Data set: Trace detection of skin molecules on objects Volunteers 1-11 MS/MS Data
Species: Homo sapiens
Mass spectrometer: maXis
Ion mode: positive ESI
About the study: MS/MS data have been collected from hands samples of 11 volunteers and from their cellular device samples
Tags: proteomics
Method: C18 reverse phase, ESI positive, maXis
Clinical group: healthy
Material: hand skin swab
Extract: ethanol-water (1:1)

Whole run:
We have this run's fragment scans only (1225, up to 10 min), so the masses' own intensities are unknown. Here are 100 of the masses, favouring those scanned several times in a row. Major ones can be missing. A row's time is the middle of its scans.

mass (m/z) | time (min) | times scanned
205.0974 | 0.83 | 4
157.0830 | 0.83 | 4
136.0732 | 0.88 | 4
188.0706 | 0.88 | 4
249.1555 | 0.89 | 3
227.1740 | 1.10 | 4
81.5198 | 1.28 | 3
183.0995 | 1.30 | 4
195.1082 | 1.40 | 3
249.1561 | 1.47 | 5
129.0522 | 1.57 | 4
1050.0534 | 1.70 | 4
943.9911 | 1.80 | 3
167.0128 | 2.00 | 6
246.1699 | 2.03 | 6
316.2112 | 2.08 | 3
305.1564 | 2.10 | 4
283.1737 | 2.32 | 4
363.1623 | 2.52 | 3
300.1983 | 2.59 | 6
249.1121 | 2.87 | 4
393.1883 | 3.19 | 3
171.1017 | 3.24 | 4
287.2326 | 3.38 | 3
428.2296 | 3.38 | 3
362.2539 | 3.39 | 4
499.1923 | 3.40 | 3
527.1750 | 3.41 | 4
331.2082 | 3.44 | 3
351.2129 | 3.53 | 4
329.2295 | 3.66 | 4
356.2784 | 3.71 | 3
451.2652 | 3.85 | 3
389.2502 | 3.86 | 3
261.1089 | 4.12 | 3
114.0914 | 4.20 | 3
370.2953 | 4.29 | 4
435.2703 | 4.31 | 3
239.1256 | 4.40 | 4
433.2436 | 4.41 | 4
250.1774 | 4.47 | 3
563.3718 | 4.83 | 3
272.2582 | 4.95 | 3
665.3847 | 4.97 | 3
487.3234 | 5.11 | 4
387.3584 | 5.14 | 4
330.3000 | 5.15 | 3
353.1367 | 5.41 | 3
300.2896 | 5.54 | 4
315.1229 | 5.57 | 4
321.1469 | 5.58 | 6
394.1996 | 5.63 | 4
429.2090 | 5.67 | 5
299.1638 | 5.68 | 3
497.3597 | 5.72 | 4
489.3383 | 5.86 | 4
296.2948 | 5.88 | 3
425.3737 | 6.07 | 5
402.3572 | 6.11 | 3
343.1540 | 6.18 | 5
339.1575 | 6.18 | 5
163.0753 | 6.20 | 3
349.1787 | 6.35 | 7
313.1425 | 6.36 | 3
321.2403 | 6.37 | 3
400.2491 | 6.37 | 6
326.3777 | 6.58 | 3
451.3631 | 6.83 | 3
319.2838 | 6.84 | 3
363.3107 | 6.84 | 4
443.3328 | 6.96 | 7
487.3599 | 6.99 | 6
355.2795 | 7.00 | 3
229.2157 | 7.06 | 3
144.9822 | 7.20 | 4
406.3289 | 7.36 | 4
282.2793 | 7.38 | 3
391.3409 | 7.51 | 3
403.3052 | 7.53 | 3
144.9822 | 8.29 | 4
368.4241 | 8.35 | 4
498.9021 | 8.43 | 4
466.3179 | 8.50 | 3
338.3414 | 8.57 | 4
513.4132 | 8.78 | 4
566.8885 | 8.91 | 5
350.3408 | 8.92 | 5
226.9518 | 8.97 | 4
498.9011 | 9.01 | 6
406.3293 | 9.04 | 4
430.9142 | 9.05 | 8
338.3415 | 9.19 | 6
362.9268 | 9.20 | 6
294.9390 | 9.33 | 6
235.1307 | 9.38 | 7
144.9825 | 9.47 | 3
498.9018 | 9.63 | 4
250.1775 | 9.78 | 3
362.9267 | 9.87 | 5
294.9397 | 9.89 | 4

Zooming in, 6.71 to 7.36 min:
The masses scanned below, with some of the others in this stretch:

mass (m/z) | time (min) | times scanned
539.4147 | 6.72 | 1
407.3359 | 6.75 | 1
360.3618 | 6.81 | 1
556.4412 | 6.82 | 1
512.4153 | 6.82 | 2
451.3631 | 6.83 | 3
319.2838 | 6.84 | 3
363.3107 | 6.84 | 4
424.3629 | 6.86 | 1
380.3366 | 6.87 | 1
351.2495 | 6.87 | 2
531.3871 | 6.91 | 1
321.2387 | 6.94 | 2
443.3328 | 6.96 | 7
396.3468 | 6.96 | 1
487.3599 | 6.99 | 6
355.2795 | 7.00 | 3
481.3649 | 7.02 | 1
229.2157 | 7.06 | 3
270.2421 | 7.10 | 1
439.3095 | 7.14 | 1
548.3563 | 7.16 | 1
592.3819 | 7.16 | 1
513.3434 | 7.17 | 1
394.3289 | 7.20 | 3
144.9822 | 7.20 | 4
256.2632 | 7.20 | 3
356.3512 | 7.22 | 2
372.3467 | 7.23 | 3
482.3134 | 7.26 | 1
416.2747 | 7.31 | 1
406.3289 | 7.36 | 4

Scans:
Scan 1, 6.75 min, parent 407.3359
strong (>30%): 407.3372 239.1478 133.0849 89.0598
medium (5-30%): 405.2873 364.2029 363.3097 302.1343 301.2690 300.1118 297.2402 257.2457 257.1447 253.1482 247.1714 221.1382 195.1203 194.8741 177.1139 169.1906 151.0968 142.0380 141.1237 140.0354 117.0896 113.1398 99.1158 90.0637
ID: By mass alone: 99.1158 C7H15+, 89.0598 C4H9O2+. Commonly read as 89.0598 (polyethylene glycol unit), though other structures fit.

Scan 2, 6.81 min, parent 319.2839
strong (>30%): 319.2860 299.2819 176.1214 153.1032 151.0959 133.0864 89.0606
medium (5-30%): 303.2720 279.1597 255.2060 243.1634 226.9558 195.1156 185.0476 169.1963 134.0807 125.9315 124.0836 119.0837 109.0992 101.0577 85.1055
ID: By mass alone: 133.0864 C6H13O3+, 89.0606 C4H9O2+. Commonly read as 133.0864 (polyethylene glycol unit), 89.0606 (polyethylene glycol unit), though other structures fit.

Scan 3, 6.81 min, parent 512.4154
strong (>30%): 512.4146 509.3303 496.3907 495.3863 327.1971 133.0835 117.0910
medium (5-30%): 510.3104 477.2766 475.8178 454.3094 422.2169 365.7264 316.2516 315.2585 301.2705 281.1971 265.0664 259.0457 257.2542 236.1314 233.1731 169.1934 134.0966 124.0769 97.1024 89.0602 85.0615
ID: Mass differences fit NH3 to 495.3863. By mass alone: 134.0966 C9H12N+, 89.0602 C4H9O2+. Commonly read as 89.0602 (polyethylene glycol unit), though other structures fit.

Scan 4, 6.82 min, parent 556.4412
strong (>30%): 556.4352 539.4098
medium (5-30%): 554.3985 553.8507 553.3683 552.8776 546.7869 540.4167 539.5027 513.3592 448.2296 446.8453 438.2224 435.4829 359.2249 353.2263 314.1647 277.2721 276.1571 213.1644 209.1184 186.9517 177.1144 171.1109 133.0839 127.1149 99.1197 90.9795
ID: Tentative composition C35H58NO4+.

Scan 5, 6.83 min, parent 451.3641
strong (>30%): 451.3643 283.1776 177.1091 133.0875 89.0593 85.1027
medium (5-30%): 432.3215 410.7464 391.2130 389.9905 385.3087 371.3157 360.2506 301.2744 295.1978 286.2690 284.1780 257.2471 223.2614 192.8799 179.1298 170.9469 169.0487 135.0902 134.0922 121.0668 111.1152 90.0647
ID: Tentative composition C24H51O7+. A better scan would help confirm this. Much of the strong signal is not assigned to this ion.

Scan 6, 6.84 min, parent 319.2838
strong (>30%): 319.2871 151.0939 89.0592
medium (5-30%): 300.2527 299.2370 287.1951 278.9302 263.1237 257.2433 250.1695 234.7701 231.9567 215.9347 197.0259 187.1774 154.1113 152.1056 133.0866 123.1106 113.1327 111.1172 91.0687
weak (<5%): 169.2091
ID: By mass alone: 133.0866 C6H13O3+, 113.1327 C8H17+, 111.1172 C8H15+, 89.0592 C4H9O2+. Commonly read as 133.0866 (polyethylene glycol unit), 89.0592 (polyethylene glycol unit), though other structures fit.

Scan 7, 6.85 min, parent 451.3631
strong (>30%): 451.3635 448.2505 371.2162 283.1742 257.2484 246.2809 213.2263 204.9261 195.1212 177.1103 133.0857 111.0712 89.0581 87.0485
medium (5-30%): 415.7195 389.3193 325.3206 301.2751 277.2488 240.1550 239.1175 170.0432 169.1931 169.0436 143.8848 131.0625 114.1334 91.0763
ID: Tentative composition C24H51O7+. A better scan would help confirm this. Much of the strong signal is not assigned to this ion.

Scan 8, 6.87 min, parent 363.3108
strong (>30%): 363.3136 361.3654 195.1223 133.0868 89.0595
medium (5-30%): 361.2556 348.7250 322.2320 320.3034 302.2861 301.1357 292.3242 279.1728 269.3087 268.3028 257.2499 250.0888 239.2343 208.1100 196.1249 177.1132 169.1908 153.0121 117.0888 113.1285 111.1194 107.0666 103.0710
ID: Mass differences fit HNCO to 320.3034. By mass alone: 89.0595 C4H9O2+. Commonly read as 89.0595 (polyethylene glycol unit), though other structures fit.

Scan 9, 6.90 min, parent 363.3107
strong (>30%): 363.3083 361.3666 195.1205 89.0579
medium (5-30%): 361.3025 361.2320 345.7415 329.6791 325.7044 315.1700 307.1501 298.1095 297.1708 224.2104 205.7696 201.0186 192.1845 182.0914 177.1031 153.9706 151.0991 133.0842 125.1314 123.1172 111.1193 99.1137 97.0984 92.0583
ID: Tentative composition C20H43O5+. A better scan would help confirm this. Much of the strong signal is not assigned to this ion.

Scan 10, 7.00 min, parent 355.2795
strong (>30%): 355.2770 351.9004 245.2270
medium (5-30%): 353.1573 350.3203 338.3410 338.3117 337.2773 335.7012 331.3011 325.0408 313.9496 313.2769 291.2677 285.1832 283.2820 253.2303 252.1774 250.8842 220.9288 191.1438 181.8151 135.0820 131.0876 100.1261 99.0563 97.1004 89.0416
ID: By mass alone: 99.0563 C4H7N2O+, 97.1004 C7H13+.

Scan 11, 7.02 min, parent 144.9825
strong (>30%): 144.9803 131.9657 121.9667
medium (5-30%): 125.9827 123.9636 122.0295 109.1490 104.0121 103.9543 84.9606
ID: Likely inorganic or metal-containing ion.

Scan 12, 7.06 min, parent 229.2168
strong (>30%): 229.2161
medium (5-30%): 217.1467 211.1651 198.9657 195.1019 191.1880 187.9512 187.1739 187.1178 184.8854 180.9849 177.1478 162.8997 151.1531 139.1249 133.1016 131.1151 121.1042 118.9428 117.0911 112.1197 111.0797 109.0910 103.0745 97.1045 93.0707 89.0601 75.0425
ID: Composition C14H29O2+; not identified further. A better scan would help confirm this. Much of the strong signal is not assigned to this ion.

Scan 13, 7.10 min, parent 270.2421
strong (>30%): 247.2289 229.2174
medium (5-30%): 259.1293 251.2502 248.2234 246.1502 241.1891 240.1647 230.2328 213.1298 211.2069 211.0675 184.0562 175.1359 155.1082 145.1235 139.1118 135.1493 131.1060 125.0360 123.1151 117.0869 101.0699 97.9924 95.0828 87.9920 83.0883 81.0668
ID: Not annotated.

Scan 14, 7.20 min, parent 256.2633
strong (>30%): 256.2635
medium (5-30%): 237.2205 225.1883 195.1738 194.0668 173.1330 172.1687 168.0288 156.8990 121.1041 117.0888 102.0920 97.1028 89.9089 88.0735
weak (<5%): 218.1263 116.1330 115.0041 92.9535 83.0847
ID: By mass alone: 102.0920 C5H12NO+, 83.0847 C6H11+.

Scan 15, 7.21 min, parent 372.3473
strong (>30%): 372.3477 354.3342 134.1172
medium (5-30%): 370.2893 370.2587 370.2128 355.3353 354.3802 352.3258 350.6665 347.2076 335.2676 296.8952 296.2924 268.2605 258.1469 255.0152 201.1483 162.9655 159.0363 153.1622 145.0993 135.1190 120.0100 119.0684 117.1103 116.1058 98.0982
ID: Mass differences fit H2O to 354.3342. By mass alone: 134.1172 C6H16NO2+.

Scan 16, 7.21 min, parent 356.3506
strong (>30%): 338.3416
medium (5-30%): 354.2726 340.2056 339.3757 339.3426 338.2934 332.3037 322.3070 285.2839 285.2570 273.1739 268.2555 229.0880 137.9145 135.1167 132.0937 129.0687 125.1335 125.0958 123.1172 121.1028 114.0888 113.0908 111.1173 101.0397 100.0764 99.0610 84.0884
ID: By mass alone: 135.1167 C10H15+, 125.1335 C9H17+, 123.1172 C9H15+, 111.1173 C8H15+, 100.0764 C5H10NO+.

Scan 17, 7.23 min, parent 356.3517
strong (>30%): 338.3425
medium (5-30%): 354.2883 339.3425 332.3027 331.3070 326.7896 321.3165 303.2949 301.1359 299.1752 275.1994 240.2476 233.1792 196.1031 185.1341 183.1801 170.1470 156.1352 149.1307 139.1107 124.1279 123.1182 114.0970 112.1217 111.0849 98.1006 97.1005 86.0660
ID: By mass alone: 97.1005 C7H13+.

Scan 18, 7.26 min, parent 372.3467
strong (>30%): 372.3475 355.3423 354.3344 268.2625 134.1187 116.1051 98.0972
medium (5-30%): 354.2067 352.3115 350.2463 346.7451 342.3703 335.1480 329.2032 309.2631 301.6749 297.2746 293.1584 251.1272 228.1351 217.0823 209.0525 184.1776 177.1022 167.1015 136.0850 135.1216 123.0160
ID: Mass differences fit H2O to 354.3344. By mass alone: 98.0972 C6H12N+.

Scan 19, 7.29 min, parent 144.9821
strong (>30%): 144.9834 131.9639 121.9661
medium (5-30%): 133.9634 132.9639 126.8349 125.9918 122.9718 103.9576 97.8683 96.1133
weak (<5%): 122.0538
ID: Likely inorganic or metal-containing ion.

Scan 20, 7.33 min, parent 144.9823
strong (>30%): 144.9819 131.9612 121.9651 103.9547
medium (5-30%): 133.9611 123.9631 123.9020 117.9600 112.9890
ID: Likely inorganic or metal-containing ion.

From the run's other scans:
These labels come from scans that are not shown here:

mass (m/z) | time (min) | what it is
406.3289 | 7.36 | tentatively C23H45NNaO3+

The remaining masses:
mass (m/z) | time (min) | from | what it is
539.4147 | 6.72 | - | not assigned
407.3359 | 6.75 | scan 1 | not assigned
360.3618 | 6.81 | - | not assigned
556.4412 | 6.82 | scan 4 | tentatively C35H58NO4+
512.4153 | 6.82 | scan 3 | not assigned
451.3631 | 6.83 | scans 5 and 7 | tentatively C24H51O7+ (the spectrum may be mixed)
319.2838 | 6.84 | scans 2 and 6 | not assigned
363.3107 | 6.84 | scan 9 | tentatively C20H43O5+ (the spectrum may be mixed)
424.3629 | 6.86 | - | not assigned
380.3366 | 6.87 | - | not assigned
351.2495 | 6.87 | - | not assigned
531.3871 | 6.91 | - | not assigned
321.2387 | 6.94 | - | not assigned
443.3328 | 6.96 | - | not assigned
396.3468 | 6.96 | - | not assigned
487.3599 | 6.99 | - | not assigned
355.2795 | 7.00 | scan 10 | not assigned
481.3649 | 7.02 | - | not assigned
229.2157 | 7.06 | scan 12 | probably C14H29O2+ (the spectrum may be mixed)
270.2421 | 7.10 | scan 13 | not assigned
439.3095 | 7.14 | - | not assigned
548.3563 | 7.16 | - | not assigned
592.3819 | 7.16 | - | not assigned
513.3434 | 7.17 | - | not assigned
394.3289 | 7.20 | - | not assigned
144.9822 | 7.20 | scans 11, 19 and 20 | probably an inorganic or metal-containing ion
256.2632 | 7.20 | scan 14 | not assigned
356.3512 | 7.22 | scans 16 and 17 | not assigned
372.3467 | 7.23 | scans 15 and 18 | not assigned
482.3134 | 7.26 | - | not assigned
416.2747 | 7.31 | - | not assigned